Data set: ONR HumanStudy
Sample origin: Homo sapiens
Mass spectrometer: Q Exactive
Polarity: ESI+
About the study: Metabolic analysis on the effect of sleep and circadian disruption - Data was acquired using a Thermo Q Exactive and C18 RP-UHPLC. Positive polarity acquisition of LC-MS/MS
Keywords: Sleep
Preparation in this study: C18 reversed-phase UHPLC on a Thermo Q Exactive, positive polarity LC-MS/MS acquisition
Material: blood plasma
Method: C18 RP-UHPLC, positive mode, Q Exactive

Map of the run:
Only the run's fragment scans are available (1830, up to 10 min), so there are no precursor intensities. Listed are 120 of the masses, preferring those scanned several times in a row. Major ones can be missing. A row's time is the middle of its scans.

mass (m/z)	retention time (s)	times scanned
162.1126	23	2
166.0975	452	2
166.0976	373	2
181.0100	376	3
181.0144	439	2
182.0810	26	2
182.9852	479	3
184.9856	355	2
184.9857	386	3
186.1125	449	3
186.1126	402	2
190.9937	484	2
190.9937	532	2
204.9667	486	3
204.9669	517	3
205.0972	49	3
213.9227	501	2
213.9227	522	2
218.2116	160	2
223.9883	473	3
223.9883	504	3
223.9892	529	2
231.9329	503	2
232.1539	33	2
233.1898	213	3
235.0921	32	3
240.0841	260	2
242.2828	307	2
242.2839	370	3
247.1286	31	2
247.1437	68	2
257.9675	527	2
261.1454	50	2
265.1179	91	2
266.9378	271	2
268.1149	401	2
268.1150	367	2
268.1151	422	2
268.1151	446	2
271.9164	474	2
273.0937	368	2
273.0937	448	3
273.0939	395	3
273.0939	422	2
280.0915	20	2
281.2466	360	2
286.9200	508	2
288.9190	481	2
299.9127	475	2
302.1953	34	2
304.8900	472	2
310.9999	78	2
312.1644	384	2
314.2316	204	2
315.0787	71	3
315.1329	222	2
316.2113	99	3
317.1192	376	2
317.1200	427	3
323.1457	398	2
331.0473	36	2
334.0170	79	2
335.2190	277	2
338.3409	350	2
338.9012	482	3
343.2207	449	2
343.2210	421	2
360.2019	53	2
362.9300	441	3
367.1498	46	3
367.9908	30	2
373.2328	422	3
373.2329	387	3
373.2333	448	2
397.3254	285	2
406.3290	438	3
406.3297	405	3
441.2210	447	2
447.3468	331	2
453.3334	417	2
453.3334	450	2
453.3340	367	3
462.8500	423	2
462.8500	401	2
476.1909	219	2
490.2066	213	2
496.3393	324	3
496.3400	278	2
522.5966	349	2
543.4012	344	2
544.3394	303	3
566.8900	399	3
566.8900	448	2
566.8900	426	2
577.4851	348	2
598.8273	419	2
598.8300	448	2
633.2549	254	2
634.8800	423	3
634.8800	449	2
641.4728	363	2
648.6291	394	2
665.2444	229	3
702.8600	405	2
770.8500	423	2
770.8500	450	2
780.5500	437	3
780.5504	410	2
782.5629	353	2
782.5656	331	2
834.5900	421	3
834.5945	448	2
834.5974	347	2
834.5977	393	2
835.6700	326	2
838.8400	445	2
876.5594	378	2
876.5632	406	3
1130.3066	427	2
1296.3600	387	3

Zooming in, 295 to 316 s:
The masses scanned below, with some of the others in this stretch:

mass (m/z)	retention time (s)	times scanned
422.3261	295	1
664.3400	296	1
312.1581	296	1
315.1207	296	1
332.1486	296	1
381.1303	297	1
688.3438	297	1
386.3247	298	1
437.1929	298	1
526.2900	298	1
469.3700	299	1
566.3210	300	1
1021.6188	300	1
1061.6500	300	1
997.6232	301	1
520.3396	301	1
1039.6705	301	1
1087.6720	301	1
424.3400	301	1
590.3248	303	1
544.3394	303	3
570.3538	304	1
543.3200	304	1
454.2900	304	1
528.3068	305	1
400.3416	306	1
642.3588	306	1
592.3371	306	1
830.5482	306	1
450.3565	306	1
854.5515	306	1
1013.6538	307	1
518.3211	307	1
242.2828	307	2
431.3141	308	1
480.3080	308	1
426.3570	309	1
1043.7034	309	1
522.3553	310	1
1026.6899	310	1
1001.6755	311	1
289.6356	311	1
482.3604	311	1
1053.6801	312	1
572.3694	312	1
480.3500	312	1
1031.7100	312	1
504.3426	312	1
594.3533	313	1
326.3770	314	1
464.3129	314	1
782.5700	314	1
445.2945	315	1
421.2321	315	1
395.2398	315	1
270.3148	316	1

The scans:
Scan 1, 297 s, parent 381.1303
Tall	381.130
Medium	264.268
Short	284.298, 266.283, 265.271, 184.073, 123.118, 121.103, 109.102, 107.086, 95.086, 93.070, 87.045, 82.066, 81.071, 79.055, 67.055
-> Ion formula probably C20H22NaO6+. A better scan would help confirm this.

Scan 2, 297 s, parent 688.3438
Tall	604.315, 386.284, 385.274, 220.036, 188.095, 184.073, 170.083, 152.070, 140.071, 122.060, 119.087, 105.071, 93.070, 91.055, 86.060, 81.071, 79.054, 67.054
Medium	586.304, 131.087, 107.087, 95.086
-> Likely formula C33H54NO12P ([M+H]+, ion C33H55NO12P+). A better scan would help confirm this. Confidence 0.79.
Possible structures for C33H54NO12P [M+H]+ (probability):
- CCC=CCC=CCC=CCC=CCC=CCC=CCCC(=O)OCC(O)COP(=O)(O)OCCNCC1(O)OCC(O)C(O)C1O 0.26
- CCC=CCC=CCC=CCC=CCC=CCC=CCCC(=O)OC(CO)COP(=O)(O)OCCNCC1(O)OCC(O)C(O)C1O 0.21
- something else 0.53
Fragment ions:
- 67.054 C5H7+
- 79.054 C6H7+
- 81.071 C6H9+
- 86.060 C4H8NO+
- 91.055 C7H7+
- 93.070 C7H9+
- 95.086 C7H11+
- 105.071 C8H9+
- 122.060 C7H8NO+
- 140.071 C7H10NO2+
- 152.070 C8H10NO2+
- 184.073 C5H15NO4P+
- 220.036 C7H11NO5P+
- 386.284 C21H41NO3P+
- 586.304 C32H44NO9+

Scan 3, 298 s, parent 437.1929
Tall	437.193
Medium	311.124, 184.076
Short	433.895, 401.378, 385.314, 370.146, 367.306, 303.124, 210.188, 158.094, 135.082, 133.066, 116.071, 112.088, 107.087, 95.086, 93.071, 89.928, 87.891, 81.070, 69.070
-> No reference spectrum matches. No confident formula. Small ions: 116.071 C5H10NO2+, 95.086 C7H11+, 93.071 C7H9+, 81.070 C6H9+, 69.070 C5H9+.

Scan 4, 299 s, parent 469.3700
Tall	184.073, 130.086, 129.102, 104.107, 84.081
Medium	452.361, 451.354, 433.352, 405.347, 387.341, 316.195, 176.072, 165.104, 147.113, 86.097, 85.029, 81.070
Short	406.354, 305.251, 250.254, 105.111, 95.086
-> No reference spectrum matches. No confident formula. Small ions: 104.107 C5H14NO+, 86.097 C5H12N+, 85.029 C4H5O2+, 84.081 C5H10N+, 81.070 C6H9+.

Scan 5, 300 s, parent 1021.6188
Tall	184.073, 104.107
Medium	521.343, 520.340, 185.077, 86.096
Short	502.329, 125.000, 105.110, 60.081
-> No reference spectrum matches. No confident formula. Small ions: 104.107 C5H14NO+, 86.096 C5H12N+.

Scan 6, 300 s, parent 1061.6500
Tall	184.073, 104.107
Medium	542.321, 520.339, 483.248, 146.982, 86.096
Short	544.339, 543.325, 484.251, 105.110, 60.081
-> Ion formula probably C52H100N2NaO14P2+. Confidence 0.58.
Fragment ions:
- 86.096 C5H12N+
- 104.107 C5H14NO+
- 146.982 C2H5NaO4P+

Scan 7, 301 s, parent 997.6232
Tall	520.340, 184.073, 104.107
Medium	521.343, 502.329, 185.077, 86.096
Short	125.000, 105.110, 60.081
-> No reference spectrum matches. No confident formula. Small ions: 104.107 C5H14NO+, 86.096 C5H12N+.

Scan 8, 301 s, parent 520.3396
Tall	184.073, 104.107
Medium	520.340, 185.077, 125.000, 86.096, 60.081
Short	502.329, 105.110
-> Lipid: LPC 18:2 (C26H50NO7P, [M+H]+).
Fragment ions:
- 60.081 C3H10N+
- 86.096 C5H12N+
- 104.107 C5H14NO+
- 125.000 C2H6O4P+
- 184.073 C5H15NO4P+
- 502.329 C26H49NO6P+ (H2O lost)
- 520.340 C26H51NO7P+ (precursor)

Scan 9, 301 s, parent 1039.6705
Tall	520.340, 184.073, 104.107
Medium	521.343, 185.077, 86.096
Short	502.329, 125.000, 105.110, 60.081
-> Comes out with scan 8, and the two masses fit one molecule, C26H50NO7P, as [M+H]+ there and [2M+H]+ here. The ion is then C52H101N2O14P2+.
Fragment ions:
- 60.081 C3H10N+
- 86.096 C5H12N+
- 104.107 C5H14NO+
- 125.000 C2H6O4P+
- 184.073 C5H15NO4P+

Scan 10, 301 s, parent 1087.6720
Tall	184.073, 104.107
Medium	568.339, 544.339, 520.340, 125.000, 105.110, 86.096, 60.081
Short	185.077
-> Ion formula probably C56H101N2O14P2+. Confidence 0.59.
Fragment ions:
- 60.081 C3H10N+
- 86.096 C5H12N+
- 104.107 C5H14NO+
- 125.000 C2H6O4P+
- 184.073 C5H15NO4P+

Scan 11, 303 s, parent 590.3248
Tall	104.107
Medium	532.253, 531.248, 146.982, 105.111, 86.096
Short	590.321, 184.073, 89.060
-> A weak lead: LPC 22:6, C30H50NO7P, [M+Na]+. Confidence 0.69.
Fragment ions:
- 86.096 C5H12N+
- 104.107 C5H14NO+
- 146.982 C2H5NaO4P+
- 531.248 C27H41NaO7P+ (C3H9N lost)
- 590.321 C30H50NNaO7P+ (precursor)

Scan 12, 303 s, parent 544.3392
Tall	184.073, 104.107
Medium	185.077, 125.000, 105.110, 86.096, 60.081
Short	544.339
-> Fragments are those of a lysophosphatidylcholine. Mass fits LPC 20:4, C28H50NO7P, as [M+H]+.
Fragment ions:
- 60.081 C3H10N+
- 86.096 C5H12N+
- 104.107 C5H14NO+
- 125.000 C2H6O4P+
- 184.073 C5H15NO4P+
- 544.339 C28H51NO7P+ (precursor)

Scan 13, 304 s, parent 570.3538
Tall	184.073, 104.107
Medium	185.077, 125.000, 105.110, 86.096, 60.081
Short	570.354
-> Level 3: LPC 22:5 | C30H52NO7P | [M+H]+.
Fragment ions:
- 60.081 C3H10N+
- 86.096 C5H12N+
- 104.107 C5H14NO+
- 125.000 C2H6O4P+
- 184.073 C5H15NO4P+
- 570.354 C30H53NO7P+ (precursor)

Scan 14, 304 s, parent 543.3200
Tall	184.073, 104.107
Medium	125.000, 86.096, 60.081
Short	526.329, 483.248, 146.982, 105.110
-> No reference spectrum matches. No confident formula. Small ions: 104.107 C5H14NO+, 86.096 C5H12N+, 60.081 C3H10N+.

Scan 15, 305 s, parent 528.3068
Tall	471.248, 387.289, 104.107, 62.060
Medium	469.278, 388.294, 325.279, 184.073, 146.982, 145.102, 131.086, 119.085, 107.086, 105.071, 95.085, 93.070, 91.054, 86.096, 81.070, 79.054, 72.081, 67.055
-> Ion formula probably C27H47NO7P+. Confidence 0.65.
Fragment ions:
- 62.060 C2H8NO+
- 67.055 C5H7+
- 72.081 C4H10N+
- 79.054 C6H7+
- 81.070 C6H9+
- 86.096 C5H12N+
- 91.054 C7H7+
- 93.070 C7H9+
- 95.085 C7H11+
- 104.107 C5H14NO+
- 105.071 C8H9+
- 107.086 C8H11+
- 119.085 C9H11+
- 131.086 C10H11+
- 145.102 C11H13+
- 184.073 C5H15NO4P+
- 387.289 C25H39O3+
- 471.248 C24H40O7P+ (C3H7N lost)

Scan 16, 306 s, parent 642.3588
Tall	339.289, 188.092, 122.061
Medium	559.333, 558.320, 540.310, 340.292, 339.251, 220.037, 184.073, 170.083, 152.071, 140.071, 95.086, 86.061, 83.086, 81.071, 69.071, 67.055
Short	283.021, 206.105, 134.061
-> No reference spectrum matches. No confident formula. Small ions: 95.086 C7H11+, 86.061 C4H8NO+, 83.086 C6H11+, 81.071 C6H9+, 69.071 C5H9+, 67.055 C5H7+.

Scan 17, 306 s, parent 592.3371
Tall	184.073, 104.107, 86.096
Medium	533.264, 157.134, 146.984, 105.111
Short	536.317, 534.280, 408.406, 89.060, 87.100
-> Comes out with scan 13, and together they fit one molecule, C30H52NO7P, as [M+H]+ there and [M+Na]+ here. Likely the lipid LPC 22:5 (C30H52NO7P, [M+Na]+). Confidence 0.88.
Fragment ions:
- 86.096 C5H12N+
- 104.107 C5H14NO+
- 146.984 C4H4O4P+
- 533.264 C27H43NaO7P+ (C3H9N lost)

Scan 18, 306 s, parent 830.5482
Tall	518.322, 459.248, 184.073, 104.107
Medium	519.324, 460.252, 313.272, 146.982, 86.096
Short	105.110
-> Tentatively CCCCCCCCCCCCCCCC(=O)OCC(COP(=O)([O-])OCC[N+](C)(C)C)OC(=O)CCCCCCCC1OOC(CCCCCCCC)O1 or a related isomer (C42H82NO11P, [M+Na]+). Confidence 0.51.
Possible structures for C42H82NO11P [M+Na]+ (probability):
- CCCCCCCCCCCCCCCC(=O)OCC(COP(=O)([O-])OCC[N+](C)(C)C)OC(=O)CCCCCCCC1OOC(CCCCCCCC)O1 0.38
- something else 0.62
Fragment ions:
- 86.096 C5H12N+
- 104.107 C5H14NO+
- 146.982 C2H5NaO4P+
- 313.272 C19H37O3+

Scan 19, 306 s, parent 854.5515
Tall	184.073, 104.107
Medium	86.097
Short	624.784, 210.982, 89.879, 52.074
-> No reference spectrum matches. No confident formula. Small ions: 104.107 C5H14NO+, 86.097 C5H12N+.

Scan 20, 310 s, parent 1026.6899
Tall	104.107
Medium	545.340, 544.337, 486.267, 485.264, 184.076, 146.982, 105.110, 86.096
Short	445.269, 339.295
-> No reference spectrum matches. No confident formula. Small ions: 104.107 C5H14NO+, 86.096 C5H12N+.

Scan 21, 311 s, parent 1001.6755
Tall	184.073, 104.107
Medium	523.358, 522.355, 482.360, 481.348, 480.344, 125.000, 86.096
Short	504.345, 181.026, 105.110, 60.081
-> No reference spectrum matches. No confident formula. Small ions: 104.107 C5H14NO+, 86.096 C5H12N+.

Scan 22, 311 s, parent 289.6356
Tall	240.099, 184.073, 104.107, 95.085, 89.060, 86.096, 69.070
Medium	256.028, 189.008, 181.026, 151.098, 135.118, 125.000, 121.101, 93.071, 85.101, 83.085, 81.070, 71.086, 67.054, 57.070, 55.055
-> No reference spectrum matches. No confident formula. Small ions: 89.060 C4H9O2+, 86.096 C5H12N+, 85.101 C6H13+, 83.085 C6H11+, 81.070 C6H9+, 71.086 C5H11+, 69.070 C5H9+, 67.054 C5H7+, 57.070 C4H9+, 55.055 C4H7+.

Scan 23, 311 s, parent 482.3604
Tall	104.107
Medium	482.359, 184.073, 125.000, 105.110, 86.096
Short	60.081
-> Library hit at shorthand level: LPC O-16:0 | C24H52NO6P | [M+H]+.
Fragment ions:
- 60.081 C3H10N+
- 86.096 C5H12N+
- 104.107 C5H14NO+
- 125.000 C2H6O4P+
- 184.073 C5H15NO4P+
- 482.359 C24H53NO6P+ (precursor)

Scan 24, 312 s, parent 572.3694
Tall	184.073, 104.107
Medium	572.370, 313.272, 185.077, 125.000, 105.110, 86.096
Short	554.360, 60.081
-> [M+H]+ of LPC 22:4, C30H54NO7P (rule-based lipid annotation).
Fragment ions:
- 60.081 C3H10N+
- 86.096 C5H12N+
- 104.107 C5H14NO+
- 125.000 C2H6O4P+
- 184.073 C5H15NO4P+
- 313.272 C19H37O3+
- 572.370 C30H55NO7P+ (precursor)

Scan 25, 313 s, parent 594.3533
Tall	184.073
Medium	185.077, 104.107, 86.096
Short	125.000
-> Comes out with scan 24, and the two masses fit one molecule, C30H54NO7P, as [M+H]+ there and [M+Na]+ here. That would make the ion C30H54NNaO7P+.
Fragment ions:
- 86.096 C5H12N+
- 104.107 C5H14NO+

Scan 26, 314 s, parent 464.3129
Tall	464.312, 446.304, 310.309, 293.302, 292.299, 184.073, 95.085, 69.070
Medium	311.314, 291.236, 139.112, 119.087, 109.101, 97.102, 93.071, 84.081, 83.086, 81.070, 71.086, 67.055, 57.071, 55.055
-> Likely the lipid LPE O-18:2 (C23H46NO6P, [M+H]+). Confidence 0.84.
Fragment ions:
- 55.055 C4H7+
- 57.071 C4H9+
- 67.055 C5H7+
- 69.070 C5H9+
- 71.086 C5H11+
- 81.070 C6H9+
- 83.086 C6H11+
- 84.081 C5H10N+
- 93.071 C7H9+
- 95.085 C7H11+
- 97.102 C7H13+
- 109.101 C8H13+
- 119.087 C9H11+
- 139.112 C9H15O+
- 184.073 C5H15NO4P+
- 292.299 C20H38N+
- 310.309 C20H40NO+
- 446.304 C23H45NO5P+ (H2O lost)
- 464.312 C23H47NO6P+ (precursor)

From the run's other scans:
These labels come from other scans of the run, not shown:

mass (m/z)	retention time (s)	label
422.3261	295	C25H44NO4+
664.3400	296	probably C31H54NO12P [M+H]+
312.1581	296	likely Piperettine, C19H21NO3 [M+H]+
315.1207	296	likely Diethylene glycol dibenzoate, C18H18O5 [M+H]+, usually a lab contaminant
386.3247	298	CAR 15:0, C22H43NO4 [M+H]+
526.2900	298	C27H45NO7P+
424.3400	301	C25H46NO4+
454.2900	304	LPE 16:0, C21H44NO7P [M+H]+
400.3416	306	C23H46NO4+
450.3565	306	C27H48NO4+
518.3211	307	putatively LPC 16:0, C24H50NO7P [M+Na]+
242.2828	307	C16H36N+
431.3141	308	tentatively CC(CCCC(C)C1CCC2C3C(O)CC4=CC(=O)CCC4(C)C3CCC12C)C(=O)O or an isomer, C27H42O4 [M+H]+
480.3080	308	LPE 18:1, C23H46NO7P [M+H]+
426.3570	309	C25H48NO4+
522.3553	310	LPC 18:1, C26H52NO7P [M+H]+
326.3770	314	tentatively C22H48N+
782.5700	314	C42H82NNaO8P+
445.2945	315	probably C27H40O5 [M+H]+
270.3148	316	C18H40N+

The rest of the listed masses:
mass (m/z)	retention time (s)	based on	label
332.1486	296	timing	probably [M+NH4]+ of the molecule that gives 315.1207 (likely Diethylene glycol dibenzoate), usually a lab contaminant
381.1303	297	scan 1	tentatively C20H22NaO6+
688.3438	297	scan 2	probably C33H54NO12P [M+H]+
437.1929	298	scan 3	unassigned
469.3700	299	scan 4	unassigned
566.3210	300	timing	probably [M+Na]+ of the molecule that gives 544.3394 (LPC 20:4)
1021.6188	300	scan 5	unassigned
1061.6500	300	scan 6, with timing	probably [2M+Na]+ of the molecule that gives 520.3396 (LPC 18:2)
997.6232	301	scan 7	unassigned
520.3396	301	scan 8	LPC 18:2, C26H50NO7P [M+H]+
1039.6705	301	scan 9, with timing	probably [2M+H]+ of the molecule that gives 520.3396 (LPC 18:2)
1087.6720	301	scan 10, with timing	probably [2M+H]+ of the molecule that gives 544.3394 (LPC 20:4)
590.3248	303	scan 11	tentatively LPC 22:6, C30H50NO7P [M+Na]+
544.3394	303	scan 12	LPC 20:4, C28H50NO7P [M+H]+
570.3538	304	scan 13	LPC 22:5, C30H52NO7P [M+H]+
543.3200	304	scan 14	unassigned
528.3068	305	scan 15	tentatively C27H47NO7P+
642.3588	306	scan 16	unassigned
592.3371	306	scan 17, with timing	probably [M+Na]+ of the molecule that gives 570.3538 (LPC 22:5)
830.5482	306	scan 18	tentatively CCCCCCCCCCCCCCCC(=O)OCC(COP(=O)([O-])OCC[N+](C)(C)C)OC(=O)CCCCCCCC1OOC(CCCCCCCC)O1 or an isomer, C42H82NO11P [M+Na]+
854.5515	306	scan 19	unassigned
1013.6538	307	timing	probably [2M+Na]+ of the molecule that gives 518.3211 (putatively LPC 16:0)
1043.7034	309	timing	probably [2M+H]+ of the molecule that gives 522.3553 (LPC 18:1)
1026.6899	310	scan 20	unassigned
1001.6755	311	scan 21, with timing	probably [2M+K]+ of the molecule that gives 482.3604 (putatively LPC O-16:0)
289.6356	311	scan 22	unassigned
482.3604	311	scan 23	putatively LPC O-16:0, C24H52NO6P [M+H]+
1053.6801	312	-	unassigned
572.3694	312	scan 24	LPC 22:4, C30H54NO7P [M+H]+
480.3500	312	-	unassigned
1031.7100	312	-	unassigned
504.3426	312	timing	probably [M+Na]+ of the molecule that gives 482.3604 (putatively LPC O-16:0)
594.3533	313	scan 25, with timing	probably [M+Na]+ of the molecule that gives 572.3694 (LPC 22:4)
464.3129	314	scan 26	likely LPE O-18:2, C23H46NO6P [M+H]+
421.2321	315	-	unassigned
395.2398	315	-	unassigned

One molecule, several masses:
- At 296 s, 2 masses probably come from one molecule, likely Diethylene glycol dibenzoate (C18H18O5), usually a lab contaminant: 315.1207 [M+H]+ and 332.1486 [M+NH4]+.
- At 301 s, 3 masses probably come from one molecule, LPC 18:2 (C26H50NO7P): 520.3396 [M+H]+, 1039.6705 [2M+H]+ and 1061.6500 [2M+Na]+.
- At 303 s, 3 masses probably come from one molecule, LPC 20:4 (C28H50NO7P): 544.3394 [M+H]+, 566.3210 [M+Na]+ and 1087.6720 [2M+H]+.
- At 304 s, 2 masses probably come from one molecule, LPC 22:5 (C30H52NO7P): 570.3538 [M+H]+ and 592.3371 [M+Na]+.
- At 307 s, 2 masses probably come from one molecule, putatively LPC 16:0 (C24H50NO7P): 518.3211 [M+Na]+ and 1013.6538 [2M+Na]+.
- At 310 s, 2 masses probably come from one molecule, LPC 18:1 (C26H52NO7P): 522.3553 [M+H]+ and 1043.7034 [2M+H]+.
- At 311 s, 3 masses probably come from one molecule, putatively LPC O-16:0 (C24H52NO6P): 482.3604 [M+H]+, 504.3426 [M+Na]+ and 1001.6755 [2M+K]+.
- At 312 s, 2 masses probably come from one molecule, LPC 22:4 (C30H54NO7P): 572.3694 [M+H]+ and 594.3533 [M+Na]+.